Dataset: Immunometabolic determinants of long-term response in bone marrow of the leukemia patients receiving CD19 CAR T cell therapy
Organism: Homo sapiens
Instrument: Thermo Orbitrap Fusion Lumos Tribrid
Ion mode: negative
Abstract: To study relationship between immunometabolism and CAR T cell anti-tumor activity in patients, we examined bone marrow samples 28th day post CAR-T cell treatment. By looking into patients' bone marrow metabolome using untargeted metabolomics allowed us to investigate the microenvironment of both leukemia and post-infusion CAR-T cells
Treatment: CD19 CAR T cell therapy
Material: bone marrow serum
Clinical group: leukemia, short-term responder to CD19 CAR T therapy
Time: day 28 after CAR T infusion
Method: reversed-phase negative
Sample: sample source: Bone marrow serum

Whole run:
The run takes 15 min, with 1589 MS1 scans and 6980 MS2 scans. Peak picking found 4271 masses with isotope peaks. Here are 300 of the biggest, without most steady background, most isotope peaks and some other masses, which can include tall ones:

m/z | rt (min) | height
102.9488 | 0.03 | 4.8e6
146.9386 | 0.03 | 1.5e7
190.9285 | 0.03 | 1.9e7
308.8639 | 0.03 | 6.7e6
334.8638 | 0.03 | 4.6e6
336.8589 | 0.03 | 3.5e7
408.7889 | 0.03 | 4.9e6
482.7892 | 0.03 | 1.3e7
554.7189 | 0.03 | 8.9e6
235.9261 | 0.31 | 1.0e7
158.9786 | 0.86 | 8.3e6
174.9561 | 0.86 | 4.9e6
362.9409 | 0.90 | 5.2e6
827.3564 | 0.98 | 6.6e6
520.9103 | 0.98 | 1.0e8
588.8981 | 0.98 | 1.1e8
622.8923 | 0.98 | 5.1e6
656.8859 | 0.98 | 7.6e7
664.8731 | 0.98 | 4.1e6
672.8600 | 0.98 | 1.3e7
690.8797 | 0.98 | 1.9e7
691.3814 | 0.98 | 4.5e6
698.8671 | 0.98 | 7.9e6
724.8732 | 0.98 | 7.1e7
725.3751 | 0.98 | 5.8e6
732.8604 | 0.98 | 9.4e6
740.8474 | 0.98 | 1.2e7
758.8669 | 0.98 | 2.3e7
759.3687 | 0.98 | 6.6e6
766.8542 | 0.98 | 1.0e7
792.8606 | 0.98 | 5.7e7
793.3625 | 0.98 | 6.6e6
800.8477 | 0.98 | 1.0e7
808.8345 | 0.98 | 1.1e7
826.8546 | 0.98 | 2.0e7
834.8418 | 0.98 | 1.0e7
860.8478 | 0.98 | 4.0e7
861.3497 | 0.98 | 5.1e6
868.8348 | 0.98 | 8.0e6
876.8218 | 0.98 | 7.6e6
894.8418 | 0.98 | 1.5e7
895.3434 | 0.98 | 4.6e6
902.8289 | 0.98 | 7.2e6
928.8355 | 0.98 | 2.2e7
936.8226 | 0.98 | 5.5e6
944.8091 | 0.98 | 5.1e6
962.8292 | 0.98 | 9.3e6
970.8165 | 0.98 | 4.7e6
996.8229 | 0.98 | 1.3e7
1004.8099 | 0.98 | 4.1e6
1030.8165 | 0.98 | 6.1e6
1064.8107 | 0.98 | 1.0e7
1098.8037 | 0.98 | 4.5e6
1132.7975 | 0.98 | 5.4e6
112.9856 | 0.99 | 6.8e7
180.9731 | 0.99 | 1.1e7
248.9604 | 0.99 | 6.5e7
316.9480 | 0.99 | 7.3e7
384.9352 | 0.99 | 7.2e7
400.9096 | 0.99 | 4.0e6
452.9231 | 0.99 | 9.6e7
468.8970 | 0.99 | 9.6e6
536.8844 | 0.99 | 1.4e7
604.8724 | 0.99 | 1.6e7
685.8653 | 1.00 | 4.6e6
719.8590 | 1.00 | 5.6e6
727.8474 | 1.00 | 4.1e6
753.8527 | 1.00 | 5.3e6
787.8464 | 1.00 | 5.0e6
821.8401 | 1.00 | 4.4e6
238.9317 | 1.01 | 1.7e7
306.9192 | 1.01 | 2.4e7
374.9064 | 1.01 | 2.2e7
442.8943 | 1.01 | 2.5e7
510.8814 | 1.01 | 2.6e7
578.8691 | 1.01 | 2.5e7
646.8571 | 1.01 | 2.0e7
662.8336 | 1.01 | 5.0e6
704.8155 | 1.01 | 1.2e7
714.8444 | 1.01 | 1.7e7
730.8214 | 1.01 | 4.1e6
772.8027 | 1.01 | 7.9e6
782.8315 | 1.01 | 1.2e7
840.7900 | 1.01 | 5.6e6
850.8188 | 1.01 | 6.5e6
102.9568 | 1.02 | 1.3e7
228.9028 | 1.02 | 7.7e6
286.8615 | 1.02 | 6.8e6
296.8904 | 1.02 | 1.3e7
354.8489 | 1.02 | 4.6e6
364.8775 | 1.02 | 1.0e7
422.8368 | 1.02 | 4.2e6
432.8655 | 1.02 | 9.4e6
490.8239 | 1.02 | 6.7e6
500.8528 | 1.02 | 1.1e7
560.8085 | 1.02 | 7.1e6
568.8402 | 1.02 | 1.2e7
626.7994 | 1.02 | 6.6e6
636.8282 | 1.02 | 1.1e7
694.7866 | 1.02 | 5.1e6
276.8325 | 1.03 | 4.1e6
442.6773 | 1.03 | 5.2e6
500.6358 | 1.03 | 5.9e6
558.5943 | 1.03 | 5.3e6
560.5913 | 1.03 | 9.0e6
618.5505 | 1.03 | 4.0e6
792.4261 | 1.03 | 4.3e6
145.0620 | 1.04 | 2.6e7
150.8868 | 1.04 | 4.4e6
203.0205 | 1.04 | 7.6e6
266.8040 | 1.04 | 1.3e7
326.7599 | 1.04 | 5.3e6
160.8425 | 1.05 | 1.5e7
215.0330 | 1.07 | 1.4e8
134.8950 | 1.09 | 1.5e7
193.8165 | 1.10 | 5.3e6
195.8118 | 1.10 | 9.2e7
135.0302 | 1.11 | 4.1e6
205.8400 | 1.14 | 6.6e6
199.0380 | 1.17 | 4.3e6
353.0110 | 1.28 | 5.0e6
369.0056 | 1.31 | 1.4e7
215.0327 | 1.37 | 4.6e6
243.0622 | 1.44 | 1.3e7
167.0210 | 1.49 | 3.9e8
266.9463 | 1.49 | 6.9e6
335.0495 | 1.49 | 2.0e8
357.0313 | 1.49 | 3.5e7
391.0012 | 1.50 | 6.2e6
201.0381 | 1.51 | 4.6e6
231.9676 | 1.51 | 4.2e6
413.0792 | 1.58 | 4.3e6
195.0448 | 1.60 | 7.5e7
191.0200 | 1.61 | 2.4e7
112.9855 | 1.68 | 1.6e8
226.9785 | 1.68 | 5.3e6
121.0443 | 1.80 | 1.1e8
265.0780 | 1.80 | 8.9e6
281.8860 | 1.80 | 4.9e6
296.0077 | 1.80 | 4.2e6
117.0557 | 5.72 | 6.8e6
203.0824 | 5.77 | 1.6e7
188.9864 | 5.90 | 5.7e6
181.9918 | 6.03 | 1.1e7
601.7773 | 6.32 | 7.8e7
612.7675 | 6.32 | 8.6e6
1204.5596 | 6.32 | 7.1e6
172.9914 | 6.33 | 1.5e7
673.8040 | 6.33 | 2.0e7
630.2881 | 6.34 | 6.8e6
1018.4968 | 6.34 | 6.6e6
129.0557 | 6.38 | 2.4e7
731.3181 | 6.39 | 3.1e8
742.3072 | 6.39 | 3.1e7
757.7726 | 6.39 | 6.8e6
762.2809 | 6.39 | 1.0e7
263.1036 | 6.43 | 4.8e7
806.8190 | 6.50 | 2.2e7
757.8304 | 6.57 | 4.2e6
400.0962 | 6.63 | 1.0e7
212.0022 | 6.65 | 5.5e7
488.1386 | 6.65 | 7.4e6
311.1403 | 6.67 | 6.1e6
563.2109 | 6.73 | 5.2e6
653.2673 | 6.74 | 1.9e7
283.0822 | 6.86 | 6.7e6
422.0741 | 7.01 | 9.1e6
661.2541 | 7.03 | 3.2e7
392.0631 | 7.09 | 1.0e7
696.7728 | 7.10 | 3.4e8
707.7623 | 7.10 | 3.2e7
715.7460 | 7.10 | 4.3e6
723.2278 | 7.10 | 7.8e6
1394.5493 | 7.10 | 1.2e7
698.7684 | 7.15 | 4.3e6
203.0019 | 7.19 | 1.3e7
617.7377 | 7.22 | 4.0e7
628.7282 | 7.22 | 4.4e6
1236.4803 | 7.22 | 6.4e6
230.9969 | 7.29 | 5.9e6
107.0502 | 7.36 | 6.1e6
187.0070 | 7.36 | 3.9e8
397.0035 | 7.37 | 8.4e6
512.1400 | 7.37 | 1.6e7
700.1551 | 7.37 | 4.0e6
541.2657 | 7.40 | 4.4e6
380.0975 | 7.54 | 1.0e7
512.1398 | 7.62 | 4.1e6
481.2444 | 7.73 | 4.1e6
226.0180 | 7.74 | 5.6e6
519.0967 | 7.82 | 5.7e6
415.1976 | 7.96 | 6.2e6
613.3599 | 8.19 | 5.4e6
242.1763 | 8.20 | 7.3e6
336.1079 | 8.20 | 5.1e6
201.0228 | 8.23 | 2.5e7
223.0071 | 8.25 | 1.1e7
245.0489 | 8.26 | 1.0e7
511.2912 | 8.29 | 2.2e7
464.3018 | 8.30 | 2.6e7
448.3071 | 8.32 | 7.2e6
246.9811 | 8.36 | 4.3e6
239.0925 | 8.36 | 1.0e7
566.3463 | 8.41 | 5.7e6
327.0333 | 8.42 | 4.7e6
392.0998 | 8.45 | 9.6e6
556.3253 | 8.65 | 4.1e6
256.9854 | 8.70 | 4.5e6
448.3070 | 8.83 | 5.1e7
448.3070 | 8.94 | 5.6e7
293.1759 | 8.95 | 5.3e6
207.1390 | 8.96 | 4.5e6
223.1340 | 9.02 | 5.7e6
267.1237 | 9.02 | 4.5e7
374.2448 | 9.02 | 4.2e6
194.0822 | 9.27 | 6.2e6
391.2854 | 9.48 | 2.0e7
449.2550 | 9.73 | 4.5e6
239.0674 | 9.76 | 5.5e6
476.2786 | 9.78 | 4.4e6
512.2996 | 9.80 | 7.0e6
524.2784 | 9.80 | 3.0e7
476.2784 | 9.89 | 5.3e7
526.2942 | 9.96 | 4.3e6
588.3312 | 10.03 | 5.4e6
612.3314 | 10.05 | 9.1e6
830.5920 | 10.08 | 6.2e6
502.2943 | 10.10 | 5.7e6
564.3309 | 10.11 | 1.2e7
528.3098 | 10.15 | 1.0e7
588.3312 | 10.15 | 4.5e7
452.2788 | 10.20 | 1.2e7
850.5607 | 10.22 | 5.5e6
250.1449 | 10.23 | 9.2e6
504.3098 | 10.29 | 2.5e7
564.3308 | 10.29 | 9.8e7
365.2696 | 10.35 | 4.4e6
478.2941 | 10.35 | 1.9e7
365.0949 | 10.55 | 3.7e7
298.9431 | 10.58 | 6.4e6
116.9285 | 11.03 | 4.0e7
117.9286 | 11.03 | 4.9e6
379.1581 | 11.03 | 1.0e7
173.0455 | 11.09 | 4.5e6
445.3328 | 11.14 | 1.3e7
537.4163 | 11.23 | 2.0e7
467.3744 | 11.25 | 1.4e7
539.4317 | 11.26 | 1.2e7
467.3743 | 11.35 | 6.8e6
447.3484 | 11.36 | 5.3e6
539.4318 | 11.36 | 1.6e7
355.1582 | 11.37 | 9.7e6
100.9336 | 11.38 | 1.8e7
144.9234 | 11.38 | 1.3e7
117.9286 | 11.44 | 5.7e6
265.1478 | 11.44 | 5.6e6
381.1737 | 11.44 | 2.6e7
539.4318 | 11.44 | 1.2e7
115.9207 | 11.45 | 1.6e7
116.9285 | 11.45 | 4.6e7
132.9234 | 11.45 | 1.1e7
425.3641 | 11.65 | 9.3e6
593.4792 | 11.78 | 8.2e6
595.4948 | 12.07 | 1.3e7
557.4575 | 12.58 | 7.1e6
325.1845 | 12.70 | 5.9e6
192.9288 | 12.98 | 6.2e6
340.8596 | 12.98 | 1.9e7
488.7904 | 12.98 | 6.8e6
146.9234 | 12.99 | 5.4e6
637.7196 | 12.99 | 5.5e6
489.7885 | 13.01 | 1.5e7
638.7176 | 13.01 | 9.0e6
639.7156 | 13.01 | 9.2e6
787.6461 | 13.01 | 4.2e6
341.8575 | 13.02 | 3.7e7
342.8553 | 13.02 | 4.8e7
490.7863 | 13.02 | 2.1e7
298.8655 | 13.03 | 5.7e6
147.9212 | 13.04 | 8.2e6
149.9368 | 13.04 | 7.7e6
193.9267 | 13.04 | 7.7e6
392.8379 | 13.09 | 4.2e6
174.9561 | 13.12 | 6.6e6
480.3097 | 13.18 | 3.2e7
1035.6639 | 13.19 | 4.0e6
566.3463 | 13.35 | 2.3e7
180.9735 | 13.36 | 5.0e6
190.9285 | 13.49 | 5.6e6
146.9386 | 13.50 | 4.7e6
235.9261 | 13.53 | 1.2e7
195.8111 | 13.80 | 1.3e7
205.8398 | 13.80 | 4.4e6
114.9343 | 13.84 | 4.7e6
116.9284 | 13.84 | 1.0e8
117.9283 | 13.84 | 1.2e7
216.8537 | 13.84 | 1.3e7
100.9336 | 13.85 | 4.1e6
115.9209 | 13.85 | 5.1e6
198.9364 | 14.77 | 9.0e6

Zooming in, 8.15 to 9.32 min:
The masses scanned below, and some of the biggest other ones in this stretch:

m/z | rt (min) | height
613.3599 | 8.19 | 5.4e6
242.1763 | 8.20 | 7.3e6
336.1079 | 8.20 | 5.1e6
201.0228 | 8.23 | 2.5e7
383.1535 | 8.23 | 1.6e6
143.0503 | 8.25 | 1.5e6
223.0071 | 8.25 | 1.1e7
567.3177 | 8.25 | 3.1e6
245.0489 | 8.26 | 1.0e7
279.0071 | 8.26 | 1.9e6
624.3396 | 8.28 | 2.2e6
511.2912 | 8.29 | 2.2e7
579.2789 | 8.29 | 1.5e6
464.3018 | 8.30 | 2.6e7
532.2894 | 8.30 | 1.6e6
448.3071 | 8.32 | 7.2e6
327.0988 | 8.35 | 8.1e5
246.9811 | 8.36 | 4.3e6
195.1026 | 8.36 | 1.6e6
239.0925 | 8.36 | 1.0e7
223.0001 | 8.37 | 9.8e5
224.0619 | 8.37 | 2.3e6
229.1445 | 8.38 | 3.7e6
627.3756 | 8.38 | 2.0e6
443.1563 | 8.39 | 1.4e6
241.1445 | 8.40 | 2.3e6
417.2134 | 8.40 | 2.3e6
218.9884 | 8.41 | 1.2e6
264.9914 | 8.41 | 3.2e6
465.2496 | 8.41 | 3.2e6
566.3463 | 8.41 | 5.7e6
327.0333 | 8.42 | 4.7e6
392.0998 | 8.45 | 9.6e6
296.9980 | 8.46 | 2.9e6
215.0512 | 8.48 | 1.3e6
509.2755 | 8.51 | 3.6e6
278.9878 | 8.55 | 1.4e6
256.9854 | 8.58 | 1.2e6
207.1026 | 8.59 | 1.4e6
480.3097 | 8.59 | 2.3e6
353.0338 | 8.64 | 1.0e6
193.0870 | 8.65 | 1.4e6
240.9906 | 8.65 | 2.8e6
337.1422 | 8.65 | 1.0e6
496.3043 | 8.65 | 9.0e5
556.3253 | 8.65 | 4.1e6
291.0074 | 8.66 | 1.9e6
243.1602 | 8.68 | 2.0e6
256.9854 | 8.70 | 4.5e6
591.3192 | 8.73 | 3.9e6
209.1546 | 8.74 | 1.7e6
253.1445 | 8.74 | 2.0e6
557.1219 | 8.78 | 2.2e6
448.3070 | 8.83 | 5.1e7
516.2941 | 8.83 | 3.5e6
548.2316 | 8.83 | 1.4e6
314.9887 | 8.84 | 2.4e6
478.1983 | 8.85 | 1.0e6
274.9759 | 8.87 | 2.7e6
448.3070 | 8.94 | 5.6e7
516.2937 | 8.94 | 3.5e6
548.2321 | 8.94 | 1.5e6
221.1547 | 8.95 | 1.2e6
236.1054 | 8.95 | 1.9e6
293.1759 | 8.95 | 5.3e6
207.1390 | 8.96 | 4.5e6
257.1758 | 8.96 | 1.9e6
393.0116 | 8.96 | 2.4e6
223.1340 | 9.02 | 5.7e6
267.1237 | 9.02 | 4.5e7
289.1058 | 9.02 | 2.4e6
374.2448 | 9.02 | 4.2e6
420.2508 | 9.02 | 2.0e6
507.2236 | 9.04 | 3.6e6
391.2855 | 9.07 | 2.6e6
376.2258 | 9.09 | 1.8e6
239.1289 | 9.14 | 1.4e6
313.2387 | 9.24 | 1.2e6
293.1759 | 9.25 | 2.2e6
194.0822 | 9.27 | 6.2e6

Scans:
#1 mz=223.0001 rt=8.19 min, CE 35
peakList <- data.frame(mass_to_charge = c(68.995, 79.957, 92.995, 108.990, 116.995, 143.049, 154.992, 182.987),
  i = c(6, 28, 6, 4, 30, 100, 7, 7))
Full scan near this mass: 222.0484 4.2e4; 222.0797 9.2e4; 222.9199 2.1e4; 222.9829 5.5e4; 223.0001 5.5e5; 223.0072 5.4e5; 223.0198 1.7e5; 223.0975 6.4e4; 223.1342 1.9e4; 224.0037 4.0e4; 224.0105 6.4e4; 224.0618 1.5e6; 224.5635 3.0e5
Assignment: Composition C6H2F7O-; not identified further. This scan alone may not settle the call. Some main peaks are unassigned, so the spectrum may be mixed. The spectrum may be mixed.

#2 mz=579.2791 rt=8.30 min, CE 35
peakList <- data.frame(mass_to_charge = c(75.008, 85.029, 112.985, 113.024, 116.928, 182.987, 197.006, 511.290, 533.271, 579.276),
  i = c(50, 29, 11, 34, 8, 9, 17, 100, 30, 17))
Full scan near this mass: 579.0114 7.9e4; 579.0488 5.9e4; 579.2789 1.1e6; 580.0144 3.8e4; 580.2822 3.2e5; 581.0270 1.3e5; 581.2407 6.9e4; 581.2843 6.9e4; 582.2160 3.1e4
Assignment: Ion C28H44NaO11-, likely [M-H+HCOONa]- of C27H44O9; structure open. Estimated probability 0.92. Class: Steroids and steroid derivatives. Another ion of the same compound would help confirm this.

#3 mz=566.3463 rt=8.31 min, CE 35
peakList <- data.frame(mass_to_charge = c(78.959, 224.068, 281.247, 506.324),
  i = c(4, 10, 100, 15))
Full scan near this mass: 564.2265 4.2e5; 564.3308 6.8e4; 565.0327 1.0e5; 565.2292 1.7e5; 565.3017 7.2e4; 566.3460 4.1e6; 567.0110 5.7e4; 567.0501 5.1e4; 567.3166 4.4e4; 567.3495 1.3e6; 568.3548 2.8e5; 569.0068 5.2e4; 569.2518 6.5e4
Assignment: Assigned ions: 506.324 C25H49NO7P-, 281.247 C18H33O2-, 224.068 C7H15NO5P-. [M+HCOO]- of LPC 18:1, C26H52NO7P (rule-based lipid annotation).

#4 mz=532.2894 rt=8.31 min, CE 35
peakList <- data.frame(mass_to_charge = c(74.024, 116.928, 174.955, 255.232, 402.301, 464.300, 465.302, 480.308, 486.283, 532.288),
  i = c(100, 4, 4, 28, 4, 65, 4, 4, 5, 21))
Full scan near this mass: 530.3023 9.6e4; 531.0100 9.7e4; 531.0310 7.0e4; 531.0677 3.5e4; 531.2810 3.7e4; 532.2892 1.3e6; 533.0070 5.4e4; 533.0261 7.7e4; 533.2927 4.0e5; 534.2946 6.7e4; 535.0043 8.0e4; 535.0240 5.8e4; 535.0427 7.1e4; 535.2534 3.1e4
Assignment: Composition C27H43NNaO8-; not identified further. Estimated probability 0.96. Class: Steroids and steroid derivatives. Another ion of the same compound would help confirm this.

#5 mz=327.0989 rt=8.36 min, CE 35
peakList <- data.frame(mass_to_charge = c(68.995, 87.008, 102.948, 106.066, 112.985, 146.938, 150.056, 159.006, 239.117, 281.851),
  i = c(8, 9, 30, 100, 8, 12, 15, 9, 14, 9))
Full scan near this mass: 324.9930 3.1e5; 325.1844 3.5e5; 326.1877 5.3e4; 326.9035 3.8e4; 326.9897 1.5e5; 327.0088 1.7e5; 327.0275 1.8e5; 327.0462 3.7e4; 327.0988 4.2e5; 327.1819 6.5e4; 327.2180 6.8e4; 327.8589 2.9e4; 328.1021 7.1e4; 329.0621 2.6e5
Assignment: Peaks explained: 239.117 C15H15N2O-, 150.056 C8H8NO2-, 106.066 C7H8N-, 87.008 C3H3O3-. Ion C17H15N2O5-, likely [M-H]- of C17H16N2O5; structure open. Estimated probability 0.94.

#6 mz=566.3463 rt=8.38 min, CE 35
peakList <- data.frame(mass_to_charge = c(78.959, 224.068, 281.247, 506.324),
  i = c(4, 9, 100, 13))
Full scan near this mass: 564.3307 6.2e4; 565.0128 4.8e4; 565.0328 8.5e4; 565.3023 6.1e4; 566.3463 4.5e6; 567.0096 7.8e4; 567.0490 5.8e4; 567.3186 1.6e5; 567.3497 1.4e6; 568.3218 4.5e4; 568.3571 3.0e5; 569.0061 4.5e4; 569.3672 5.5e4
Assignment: Fragment formulas: 506.324 C25H49NO7P-, 281.247 C18H33O2-, 224.068 C7H15NO5P-, 78.959 O3P-. Lipid: LPC 18:1 (C26H52NO7P, [M+HCOO]-).

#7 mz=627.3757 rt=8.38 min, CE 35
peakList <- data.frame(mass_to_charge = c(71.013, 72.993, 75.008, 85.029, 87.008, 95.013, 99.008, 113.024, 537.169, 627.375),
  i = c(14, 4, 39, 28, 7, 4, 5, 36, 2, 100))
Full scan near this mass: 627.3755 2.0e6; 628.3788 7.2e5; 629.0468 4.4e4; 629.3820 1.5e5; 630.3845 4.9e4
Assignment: Peaks explained: 113.024 C5H5O3-, 75.008 C2H3O3-. Ion C33H55O11-, likely [M-H]- of C33H56O11; structure open. Estimated probability 0.88. Class: Steroids and steroid derivatives.

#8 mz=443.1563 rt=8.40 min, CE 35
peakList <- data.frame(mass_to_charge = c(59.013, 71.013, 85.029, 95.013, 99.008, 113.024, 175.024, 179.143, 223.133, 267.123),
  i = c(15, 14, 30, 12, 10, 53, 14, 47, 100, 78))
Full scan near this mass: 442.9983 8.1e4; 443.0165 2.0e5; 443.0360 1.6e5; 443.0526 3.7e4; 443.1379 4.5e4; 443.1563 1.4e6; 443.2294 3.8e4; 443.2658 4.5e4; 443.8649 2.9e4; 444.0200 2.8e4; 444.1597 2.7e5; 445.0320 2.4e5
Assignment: Peaks explained: 267.123 C14H19O5-, 223.133 C13H19O3-, 179.143 C12H19O-, 113.024 C5H5O3-, 85.029 C4H5O2-, 59.013 C2H3O2-. Ion C20H27O11-, likely [M-H]- of C20H28O11; structure open. Estimated probability 0.97.
Structure candidates for C20H28O11 [M-H]-, most likely first: CC12CCC(C(=O)OC3OC(C(=O)O)C(O)C(O)C3O)C(CCC(=O)O)C1CCC2=O 0.10 | CCCCCc1oc(CCC(=O)OC2OC(C(=O)O)C(O)C(O)C2O)c(C(=O)O)c1C (in silico) 0.03 | none of these 0.87

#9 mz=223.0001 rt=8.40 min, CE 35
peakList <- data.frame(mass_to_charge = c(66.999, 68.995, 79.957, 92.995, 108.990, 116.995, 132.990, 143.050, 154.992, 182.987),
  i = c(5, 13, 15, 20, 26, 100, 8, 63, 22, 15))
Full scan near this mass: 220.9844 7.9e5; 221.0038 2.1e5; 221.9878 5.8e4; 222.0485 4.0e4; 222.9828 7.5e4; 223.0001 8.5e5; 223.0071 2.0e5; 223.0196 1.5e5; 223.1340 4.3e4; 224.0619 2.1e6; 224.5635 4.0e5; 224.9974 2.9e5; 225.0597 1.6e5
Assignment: Peaks explained: 154.992 C5F5-, 116.995 C5F3-, 108.990 C3F3O-, 92.995 C3F3-, 68.995 CF3-, 66.999 C4F-. Composition C6H2F7O-; not identified further. Estimated probability 0.98.

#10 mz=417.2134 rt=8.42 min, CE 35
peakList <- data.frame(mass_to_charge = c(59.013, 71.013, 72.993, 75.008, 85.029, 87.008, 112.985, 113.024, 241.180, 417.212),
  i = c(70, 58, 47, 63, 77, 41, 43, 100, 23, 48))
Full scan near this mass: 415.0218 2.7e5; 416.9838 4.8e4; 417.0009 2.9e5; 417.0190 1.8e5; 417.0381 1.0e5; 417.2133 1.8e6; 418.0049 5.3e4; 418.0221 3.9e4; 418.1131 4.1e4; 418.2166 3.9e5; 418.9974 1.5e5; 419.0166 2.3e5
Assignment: Assigned ions: 113.024 C5H5O3-, 85.029 C4H5O2-. Ion C20H33O9-, likely [M-H]- of C20H34O9; structure open. Estimated probability 0.94.

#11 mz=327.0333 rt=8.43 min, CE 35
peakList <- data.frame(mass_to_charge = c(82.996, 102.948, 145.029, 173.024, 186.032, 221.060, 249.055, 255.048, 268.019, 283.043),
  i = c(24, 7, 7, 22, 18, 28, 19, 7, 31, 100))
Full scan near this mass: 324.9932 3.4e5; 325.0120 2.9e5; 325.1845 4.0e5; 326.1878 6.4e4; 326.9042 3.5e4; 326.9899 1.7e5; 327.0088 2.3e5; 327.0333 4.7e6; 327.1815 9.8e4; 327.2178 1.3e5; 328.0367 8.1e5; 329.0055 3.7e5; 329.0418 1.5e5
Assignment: Precursor loses CO2 to 283.043. Ranked ion formulas (unconfirmed): C17H11O5S-, score 0.62. The first would be C17H12O5S as [M-H]-. Assuming C17H11O5S-: assigned product ions: 283.043 C16H11O3S-, 255.048 C15H11O2S-, 249.055 C16H9O3-, 221.060 C15H9O2-, 145.029 C9H5O2-, 82.996 C4H3S-.

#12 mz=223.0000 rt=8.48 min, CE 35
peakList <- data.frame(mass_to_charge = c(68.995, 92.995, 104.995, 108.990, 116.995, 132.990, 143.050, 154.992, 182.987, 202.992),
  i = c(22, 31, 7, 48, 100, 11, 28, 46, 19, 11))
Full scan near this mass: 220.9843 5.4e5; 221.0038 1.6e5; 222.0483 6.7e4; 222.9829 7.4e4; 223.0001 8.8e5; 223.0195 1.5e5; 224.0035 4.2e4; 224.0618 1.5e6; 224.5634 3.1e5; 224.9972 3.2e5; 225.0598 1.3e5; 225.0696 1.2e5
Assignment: Fragment formulas: 154.992 C5F5-, 116.995 C5F3-, 108.990 C3F3O-. Ion C6H2F7O-, likely [M-H]- of C6H3F7O; structure open. Estimated probability 0.91.

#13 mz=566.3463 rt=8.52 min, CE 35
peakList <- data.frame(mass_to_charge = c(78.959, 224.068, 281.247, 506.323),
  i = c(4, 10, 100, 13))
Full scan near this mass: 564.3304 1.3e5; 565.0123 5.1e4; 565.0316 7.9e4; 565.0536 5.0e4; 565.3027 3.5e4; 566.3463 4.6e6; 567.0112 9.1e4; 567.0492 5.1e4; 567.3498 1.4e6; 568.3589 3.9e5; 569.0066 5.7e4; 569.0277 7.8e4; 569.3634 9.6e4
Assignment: Peaks explained: 506.323 C25H49NO7P-, 281.247 C18H33O2-, 224.068 C7H15NO5P-, 78.959 O3P-. Fragments are those of a lysophosphatidylcholine. Mass fits LPC 18:1, C26H52NO7P, as [M+HCOO]-.

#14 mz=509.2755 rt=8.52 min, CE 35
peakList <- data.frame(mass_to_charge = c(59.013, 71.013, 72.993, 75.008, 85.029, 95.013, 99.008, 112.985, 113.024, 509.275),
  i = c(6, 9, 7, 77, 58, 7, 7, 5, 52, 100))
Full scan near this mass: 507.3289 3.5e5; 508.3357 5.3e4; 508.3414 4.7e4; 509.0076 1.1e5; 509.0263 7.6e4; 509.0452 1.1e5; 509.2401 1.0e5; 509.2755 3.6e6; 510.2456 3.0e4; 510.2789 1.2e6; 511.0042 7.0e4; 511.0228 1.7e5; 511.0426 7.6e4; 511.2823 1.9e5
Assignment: Fragment formulas: 113.024 C5H5O3-, 85.029 C4H5O2-, 75.008 C2H3O3-, 71.013 C3H3O2-. Ion C27H41O9-, likely [M-H]- of C27H42O9; structure open. Estimated probability 0.96. Class: Steroids and steroid derivatives.

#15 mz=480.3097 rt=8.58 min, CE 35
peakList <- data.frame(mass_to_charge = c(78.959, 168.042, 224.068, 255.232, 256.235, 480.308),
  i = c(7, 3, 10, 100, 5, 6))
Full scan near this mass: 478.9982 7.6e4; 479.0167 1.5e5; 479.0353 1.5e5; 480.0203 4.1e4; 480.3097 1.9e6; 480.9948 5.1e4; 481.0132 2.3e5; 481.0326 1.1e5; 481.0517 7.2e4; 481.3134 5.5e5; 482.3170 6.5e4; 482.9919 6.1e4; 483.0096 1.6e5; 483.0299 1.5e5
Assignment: Assigned product ions: 255.232 C16H31O2-, 224.068 C7H15NO5P-, 78.959 O3P-. Composition C23H47NO7P-; not identified further. Estimated probability 1.00. Class: Glycerophospholipids.

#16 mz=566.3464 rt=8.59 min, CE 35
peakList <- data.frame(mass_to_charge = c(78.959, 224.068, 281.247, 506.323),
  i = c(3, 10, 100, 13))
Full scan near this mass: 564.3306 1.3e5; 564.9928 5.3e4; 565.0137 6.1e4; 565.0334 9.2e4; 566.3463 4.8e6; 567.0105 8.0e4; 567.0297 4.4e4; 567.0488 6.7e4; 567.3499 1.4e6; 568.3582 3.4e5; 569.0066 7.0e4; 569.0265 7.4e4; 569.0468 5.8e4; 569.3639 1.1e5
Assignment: Assigned ions: 506.323 C25H49NO7P-, 281.247 C18H33O2-, 224.068 C7H15NO5P-. Lipid: LPC 18:1 (C26H52NO7P, [M+HCOO]-).

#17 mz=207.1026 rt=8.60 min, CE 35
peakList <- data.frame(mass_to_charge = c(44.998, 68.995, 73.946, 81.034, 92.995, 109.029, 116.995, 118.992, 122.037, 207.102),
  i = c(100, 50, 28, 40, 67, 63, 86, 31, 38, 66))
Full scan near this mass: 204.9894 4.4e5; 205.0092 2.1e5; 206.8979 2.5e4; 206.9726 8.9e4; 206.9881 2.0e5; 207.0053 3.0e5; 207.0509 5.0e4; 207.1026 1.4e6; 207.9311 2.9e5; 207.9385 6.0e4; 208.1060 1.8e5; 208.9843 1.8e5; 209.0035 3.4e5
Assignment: Assigned ions: 109.029 C6H5O2-, 81.034 C5H5O-, 44.998 CHO2-. Ion C12H15O3-, likely [M-H]- of C12H16O3; structure open. Estimated probability 0.91.
Structure candidates for C12H16O3 [M-H]-, most likely first: 3-hydroxy-2-methyl-5-pentylcyclohexa-2,5-diene-1,4-dione, CCCCCC1=CC(=O)C(C)=C(O)C1=O 0.08 | CCC(C)CC(=O)c1cc(O)ccc1O (in silico) 0.05 | 1-(2,5-dihydroxyphenyl)-2,3-dimethylbutan-1-one, CC(C)C(C)C(=O)c1cc(O)ccc1O 0.04 | none of these 0.83

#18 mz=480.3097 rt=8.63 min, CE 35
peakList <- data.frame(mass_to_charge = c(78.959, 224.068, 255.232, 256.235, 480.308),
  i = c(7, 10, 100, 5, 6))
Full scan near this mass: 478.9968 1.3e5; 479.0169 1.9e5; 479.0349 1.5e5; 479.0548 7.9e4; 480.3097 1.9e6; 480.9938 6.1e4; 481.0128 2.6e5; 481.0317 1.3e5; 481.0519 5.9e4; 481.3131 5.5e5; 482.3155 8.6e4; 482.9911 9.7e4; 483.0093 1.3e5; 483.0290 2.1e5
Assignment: Fragments: 255.232 C16H31O2-, 224.068 C7H15NO5P-, 78.959 O3P-. Composition C23H47NO7P-; not identified further. Estimated probability 1.00. Class: Glycerophospholipids.

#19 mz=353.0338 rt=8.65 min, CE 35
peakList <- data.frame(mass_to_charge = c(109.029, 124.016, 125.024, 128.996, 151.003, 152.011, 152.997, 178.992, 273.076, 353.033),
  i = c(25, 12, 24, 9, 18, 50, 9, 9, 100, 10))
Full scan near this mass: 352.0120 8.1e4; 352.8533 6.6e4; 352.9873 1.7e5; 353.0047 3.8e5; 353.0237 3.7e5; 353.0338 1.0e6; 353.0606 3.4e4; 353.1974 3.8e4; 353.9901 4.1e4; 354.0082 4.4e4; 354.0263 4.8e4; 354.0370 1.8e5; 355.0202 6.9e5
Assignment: Precursor loses SO3 to 273.076. Fragment formulas: 273.076 C15H13O5-, 125.024 C6H5O3-, 109.029 C6H5O2-. Ion formula probably C15H13O8S-. Estimated probability 0.87. The spectrum may be mixed.
Structure candidates for C15H14O8S [M-H]-, most likely first: CC(C(=O)c1c(O)cc(O)cc1O)c1ccc(OS(=O)(=O)O)cc1 0.09 | Dihydronaringenin-O-sulphate, O=C(CCc1ccc(OS(=O)(=O)O)cc1)c1c(O)cc(O)cc1O 0.08 | none of these 0.83

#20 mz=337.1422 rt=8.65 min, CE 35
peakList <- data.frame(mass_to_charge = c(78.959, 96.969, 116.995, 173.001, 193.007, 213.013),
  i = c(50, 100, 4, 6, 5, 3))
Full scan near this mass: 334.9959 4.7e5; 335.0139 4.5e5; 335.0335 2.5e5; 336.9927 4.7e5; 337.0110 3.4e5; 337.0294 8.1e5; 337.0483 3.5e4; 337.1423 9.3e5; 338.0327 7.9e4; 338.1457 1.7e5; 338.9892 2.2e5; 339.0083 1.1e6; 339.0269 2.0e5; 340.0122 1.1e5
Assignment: Assigned product ions: 96.969 H2O4P-, 78.959 O3P-. Ion C14H26O7P-, likely [M-H]- of C14H27O7P; structure open. Estimated probability 0.93.

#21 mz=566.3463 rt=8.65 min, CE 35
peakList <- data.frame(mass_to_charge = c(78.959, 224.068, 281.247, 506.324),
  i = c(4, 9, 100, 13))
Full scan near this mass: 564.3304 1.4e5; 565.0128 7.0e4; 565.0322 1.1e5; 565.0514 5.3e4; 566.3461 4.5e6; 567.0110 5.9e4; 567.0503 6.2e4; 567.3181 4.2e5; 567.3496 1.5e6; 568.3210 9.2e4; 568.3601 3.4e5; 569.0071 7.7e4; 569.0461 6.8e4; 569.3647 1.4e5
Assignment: Fragments: 506.324 C25H49NO7P-, 281.247 C18H33O2-. Lipid: LPC 18:1 (C26H52NO7P, [M+HCOO]-).

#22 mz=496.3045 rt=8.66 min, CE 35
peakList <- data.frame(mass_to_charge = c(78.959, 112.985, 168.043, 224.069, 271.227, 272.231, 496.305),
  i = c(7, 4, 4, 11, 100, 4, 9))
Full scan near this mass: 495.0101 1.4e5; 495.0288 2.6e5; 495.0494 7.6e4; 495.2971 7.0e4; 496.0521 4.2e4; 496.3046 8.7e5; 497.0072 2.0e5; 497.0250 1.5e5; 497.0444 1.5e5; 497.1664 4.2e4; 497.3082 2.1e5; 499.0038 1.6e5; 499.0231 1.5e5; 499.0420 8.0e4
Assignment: Assigned product ions: 271.227 C16H31O3-, 224.069 C7H15NO5P-, 78.959 O3P-. Composition C23H47NO8P-; not identified further. Estimated probability 0.96.

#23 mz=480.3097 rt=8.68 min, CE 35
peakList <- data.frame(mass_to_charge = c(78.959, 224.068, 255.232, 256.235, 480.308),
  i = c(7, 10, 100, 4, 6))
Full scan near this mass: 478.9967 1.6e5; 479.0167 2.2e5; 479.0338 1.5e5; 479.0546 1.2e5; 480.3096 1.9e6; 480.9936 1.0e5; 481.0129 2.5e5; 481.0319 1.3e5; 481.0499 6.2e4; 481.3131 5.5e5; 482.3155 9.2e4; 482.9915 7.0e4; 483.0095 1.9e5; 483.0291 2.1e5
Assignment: Peaks explained: 255.232 C16H31O2-, 224.068 C7H15NO5P-, 78.959 O3P-. Composition C23H47NO7P-; not identified further. Estimated probability 1.00. Class: Glycerophospholipids.

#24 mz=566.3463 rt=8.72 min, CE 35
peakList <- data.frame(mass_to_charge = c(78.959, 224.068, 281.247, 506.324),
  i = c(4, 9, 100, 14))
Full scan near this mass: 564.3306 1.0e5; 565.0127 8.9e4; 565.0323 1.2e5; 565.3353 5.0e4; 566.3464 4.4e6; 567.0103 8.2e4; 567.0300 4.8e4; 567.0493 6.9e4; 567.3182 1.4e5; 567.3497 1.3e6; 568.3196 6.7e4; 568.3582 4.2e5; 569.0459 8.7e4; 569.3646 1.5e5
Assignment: Fragment formulas: 506.324 C25H49NO7P-, 281.247 C18H33O2-. Lipid: LPC 18:1 (C26H52NO7P, [M+HCOO]-).

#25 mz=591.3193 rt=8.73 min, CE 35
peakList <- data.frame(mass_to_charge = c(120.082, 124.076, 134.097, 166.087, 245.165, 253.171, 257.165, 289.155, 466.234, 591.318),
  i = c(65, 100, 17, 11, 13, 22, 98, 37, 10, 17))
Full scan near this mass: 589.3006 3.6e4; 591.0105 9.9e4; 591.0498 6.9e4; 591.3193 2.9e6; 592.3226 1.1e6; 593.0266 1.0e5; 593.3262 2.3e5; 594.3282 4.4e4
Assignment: Peaks explained: 289.155 C16H21N2O3-, 257.165 C16H21N2O-, 253.171 C17H21N2-, 134.097 C9H12N-, 124.076 C7H10NO-, 120.082 C8H10N-. Ion C33H43N4O6-, likely [M-H]- of C33H44N4O6; structure open. Estimated probability 0.99. Class: Tetrapyrroles and derivatives.
Structure candidates for C33H44N4O6 [M-H]-, most likely first: Urobilinogen, CCC1=C(C)C(Cc2[nH]c(Cc3[nH]c(CC4NC(=O)C(C)=C4CC)c(C)c3CCC(=O)O)c(CCC(=O)O)c2C)NC1=O 0.43 | CCC1=C(C)C(Cc2[nH]c(Cc3[nH]c(CC4NC(=O)C(CC)=C4C)c(C)c3CCC(=O)O)c(CCC(=O)O)c2C)NC1=O 0.06 | none of these 0.51

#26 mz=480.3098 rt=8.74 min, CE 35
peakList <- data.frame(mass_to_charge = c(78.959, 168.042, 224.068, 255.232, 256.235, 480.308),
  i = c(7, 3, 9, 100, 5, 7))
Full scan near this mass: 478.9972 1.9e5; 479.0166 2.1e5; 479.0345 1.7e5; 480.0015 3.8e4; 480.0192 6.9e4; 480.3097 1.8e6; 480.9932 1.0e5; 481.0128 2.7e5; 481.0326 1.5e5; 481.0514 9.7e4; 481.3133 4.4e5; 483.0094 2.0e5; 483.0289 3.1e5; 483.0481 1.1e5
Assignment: Composition C23H47NO7P-; not identified further. Estimated probability 1.00. Class: Glycerophospholipids.

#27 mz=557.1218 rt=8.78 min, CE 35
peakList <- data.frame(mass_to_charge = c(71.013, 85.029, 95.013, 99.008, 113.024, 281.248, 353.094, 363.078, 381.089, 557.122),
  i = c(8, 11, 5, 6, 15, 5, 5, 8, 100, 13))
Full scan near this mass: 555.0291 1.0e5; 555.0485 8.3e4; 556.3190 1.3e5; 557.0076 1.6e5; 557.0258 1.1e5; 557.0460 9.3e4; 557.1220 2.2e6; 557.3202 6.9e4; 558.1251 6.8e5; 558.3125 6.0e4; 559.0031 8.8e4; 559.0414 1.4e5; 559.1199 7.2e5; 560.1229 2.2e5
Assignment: Assigned product ions: 381.089 C22H18ClO4-, 363.078 C22H16ClO3-, 113.024 C5H5O3-, 99.008 C4H3O3-, 85.029 C4H5O2-, 71.013 C3H3O2-. Ion C28H26ClO10-, likely [M-H]- of C28H27ClO10; structure open. Estimated probability 0.97.

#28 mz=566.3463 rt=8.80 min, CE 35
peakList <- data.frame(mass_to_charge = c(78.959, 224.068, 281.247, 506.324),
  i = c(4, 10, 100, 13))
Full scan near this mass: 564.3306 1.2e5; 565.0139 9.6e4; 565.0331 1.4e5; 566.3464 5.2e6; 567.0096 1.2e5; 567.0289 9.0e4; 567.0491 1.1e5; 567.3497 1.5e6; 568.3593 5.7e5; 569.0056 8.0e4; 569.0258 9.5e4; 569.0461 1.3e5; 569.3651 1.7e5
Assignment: Fragment formulas: 506.324 C25H49NO7P-, 281.247 C18H33O2-, 224.068 C7H15NO5P-. lysophosphatidylcholine; LPC 18:1; C26H52NO7P; [M+HCOO]-.

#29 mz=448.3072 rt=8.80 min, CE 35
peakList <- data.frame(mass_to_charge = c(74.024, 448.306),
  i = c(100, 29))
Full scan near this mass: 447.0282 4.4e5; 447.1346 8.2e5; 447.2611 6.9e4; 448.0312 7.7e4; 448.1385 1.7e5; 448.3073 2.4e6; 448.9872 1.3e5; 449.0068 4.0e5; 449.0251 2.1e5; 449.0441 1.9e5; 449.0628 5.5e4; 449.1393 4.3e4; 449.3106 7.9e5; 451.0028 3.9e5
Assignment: [M-H]- of C26H43NO5: Glycoursodeoxycholic acid, CC(CCC(=O)NCC(=O)O)C1CCC2C3C(O)CC4CC(O)CCC4(C)C3CCC12C, or an isomer much like it. Estimated probability 0.94. Class: Steroids and steroid derivatives.

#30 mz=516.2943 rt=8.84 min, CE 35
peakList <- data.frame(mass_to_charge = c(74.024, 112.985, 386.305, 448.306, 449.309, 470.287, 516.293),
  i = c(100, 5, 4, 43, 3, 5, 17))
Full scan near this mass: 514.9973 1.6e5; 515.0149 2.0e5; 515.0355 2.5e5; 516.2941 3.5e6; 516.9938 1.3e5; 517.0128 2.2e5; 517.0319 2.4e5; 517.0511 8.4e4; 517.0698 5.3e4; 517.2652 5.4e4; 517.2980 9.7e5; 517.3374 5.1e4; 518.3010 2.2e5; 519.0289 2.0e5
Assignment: Comes out with scan 29, and the two masses fit one molecule, C26H43NO5, as [M-H]- there and [M-H+HCOONa]- here. That would make the ion C27H43NNaO7-.

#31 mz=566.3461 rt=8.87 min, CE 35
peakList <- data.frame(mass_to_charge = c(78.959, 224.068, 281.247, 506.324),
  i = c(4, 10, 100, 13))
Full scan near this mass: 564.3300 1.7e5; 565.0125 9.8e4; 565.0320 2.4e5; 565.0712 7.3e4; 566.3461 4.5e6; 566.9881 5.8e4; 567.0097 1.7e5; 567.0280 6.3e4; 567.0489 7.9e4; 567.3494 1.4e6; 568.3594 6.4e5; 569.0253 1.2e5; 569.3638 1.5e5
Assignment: Lipid: LPC 18:1 (C26H52NO7P, [M+HCOO]-).

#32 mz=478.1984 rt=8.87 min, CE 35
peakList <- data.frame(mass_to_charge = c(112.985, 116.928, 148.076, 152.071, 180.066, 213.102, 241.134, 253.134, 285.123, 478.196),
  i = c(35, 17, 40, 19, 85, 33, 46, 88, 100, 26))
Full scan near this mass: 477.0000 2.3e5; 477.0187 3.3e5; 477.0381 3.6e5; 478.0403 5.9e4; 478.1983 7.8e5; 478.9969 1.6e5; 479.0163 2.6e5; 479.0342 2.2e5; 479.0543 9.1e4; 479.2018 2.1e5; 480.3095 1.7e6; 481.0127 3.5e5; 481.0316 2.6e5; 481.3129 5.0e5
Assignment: Peaks explained: 285.123 C16H17N2O3-, 253.134 C16H17N2O-, 241.134 C15H17N2O-, 180.066 C9H10NO3-. Composition C26H28N3O6-; not identified further. Estimated probability 1.00. Class: Tetrapyrroles and derivatives.

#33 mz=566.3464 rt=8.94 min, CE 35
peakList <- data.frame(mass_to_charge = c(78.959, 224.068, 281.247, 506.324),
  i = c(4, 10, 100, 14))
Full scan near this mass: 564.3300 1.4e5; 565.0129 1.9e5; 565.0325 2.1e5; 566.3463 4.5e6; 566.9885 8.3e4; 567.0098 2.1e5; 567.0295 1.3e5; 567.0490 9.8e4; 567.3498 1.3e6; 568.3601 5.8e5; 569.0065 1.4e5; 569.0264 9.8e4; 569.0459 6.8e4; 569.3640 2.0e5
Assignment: Assigned product ions: 506.324 C25H49NO7P-, 281.247 C18H33O2-, 224.068 C7H15NO5P-, 78.959 O3P-. Lipid: LPC 18:1 (C26H52NO7P, [M+HCOO]-).

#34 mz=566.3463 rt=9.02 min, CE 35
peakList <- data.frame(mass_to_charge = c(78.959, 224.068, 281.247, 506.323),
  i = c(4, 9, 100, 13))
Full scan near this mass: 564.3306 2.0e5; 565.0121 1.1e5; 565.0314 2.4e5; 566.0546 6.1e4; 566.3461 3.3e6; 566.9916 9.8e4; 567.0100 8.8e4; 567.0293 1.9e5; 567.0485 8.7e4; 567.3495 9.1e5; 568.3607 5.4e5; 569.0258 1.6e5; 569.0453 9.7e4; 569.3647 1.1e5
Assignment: Fragments are those of a lysophosphatidylcholine. Mass fits LPC 18:1, C26H52NO7P, as [M+HCOO]-. Double-bond position and branching are not determined.

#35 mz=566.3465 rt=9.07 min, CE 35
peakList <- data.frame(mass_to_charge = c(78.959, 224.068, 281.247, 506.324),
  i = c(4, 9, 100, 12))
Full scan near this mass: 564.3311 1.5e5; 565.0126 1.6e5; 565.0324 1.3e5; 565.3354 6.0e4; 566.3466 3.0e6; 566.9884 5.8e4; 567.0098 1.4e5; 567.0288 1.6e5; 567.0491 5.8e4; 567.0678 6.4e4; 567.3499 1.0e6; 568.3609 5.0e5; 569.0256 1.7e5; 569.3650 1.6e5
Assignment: Fragment formulas: 506.324 C25H49NO7P-, 281.247 C18H33O2-, 224.068 C7H15NO5P-. Level 3: LPC 18:1 | C26H52NO7P | [M+HCOO]-. The chain is known only by its carbons and double bonds.

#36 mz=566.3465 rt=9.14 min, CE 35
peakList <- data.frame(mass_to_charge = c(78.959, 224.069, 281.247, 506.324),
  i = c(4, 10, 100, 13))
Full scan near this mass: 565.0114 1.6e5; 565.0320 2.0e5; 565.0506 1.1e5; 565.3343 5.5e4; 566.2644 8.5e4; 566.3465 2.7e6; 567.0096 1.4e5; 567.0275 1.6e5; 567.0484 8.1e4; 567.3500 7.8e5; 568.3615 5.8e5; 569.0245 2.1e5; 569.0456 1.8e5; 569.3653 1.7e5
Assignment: Assigned product ions: 506.324 C25H49NO7P-, 281.247 C18H33O2-. lysophosphatidylcholine; LPC 18:1; C26H52NO7P; [M+HCOO]-.

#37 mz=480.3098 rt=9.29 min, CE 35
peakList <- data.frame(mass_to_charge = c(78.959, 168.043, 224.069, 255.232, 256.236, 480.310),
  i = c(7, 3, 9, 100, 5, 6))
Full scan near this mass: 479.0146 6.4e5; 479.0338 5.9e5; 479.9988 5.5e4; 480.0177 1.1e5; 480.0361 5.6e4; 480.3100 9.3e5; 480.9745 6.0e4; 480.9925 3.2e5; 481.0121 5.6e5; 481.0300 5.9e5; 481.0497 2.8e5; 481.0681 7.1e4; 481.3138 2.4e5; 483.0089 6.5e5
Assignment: Ion C23H47NO7P-, likely [M-H]- of C23H48NO7P; structure open. Estimated probability 0.98. Class: Glycerophospholipids. The spectrum may be mixed.

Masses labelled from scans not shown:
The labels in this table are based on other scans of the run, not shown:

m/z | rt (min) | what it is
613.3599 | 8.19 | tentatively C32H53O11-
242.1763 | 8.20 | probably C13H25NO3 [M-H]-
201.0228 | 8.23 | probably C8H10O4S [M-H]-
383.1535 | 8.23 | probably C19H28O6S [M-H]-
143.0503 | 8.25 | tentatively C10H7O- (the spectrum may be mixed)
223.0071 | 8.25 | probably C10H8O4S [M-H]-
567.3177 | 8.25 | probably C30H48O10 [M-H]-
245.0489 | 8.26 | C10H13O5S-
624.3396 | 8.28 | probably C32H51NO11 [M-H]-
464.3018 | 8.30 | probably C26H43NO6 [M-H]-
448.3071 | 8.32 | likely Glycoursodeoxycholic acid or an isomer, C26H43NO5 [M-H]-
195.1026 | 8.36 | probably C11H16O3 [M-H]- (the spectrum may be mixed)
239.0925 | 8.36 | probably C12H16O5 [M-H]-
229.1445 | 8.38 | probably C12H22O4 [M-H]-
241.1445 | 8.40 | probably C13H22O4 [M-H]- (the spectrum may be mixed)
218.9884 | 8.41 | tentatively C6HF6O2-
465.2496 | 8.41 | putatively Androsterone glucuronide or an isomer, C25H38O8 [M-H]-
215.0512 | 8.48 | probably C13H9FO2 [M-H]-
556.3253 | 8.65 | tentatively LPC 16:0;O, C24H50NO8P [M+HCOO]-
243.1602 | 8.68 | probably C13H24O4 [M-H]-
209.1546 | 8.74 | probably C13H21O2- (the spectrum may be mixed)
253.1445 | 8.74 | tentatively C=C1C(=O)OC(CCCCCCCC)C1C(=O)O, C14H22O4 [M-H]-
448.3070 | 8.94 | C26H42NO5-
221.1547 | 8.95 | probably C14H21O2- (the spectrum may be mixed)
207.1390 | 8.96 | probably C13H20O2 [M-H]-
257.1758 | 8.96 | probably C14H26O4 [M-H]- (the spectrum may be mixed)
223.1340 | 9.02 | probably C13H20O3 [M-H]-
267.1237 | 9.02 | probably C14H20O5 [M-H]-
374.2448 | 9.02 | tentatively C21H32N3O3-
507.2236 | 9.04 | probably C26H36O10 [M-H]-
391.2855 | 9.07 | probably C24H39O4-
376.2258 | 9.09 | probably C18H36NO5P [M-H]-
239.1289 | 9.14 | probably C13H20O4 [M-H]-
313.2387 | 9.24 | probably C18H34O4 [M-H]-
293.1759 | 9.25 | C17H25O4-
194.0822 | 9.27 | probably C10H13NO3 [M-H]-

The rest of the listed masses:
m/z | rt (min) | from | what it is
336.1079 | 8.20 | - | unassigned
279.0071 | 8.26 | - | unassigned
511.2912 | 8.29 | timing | probably [M-H]- of the molecule that gives 579.2789 (C27H44O9)
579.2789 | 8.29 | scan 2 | probably C27H44O9 [M-H+HCOONa]-
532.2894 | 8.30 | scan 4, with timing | probably [M-H+HCOONa]- of the molecule that gives 464.3018 (C26H43NO6)
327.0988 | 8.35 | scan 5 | probably C17H16N2O5 [M-H]-
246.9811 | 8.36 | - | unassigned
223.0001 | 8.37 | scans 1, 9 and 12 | probably C6H3F7O [M-H]-
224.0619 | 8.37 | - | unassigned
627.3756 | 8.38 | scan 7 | probably C33H56O11 [M-H]-
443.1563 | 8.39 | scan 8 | probably C20H28O11 [M-H]-
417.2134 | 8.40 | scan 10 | probably C20H34O9 [M-H]-
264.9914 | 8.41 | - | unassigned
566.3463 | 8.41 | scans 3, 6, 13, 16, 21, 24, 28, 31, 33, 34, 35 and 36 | LPC 18:1, C26H52NO7P [M+HCOO]-
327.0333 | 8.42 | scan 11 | unassigned
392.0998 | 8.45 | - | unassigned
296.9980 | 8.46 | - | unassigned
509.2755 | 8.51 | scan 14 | probably C27H42O9 [M-H]-
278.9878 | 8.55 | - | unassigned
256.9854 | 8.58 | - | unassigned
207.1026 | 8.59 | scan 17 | probably C12H16O3 [M-H]-
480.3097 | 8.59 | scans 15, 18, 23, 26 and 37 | probably C23H48NO7P [M-H]- (the spectrum may be mixed)
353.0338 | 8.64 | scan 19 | tentatively C15H13O8S- (the spectrum may be mixed)
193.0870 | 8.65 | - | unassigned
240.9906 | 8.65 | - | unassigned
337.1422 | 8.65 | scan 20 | probably C14H27O7P [M-H]-
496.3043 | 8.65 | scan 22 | C23H47NO8P-
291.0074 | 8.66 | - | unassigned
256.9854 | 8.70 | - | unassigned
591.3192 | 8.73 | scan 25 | probably C33H44N4O6 [M-H]-
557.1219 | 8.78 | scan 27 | probably C28H27ClO10 [M-H]-
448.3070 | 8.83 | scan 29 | Glycoursodeoxycholic acid or an isomer, C26H43NO5 [M-H]-
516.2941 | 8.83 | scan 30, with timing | probably [M-H+HCOONa]- of the molecule that gives 448.3070 (Glycoursodeoxycholic acid or an isomer)
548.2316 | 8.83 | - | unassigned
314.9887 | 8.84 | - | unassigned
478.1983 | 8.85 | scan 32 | C26H28N3O6-
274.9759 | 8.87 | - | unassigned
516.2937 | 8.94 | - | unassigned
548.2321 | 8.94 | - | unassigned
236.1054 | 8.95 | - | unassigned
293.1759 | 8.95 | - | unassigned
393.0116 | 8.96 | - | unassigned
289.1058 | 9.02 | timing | probably [M+Na-2H]- of the molecule that gives 267.1237 (C14H20O5)
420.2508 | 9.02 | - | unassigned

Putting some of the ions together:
- At 8.29 min, 2 masses probably come from one molecule, C27H44O9: 579.2789 [M-H+HCOONa]- and 511.2912 [M-H]-.
- At 8.30 min, 2 masses probably come from one molecule, C26H43NO6: 464.3018 [M-H]- and 532.2894 [M-H+HCOONa]-.
- At 8.83 min, 2 masses probably come from one molecule, Glycoursodeoxycholic acid or an isomer (C26H43NO5): 448.3070 [M-H]- and 516.2941 [M-H+HCOONa]-.
- At 9.02 min, 2 masses probably come from one molecule, C14H20O5: 267.1237 [M-H]- and 289.1058 [M+Na-2H]-.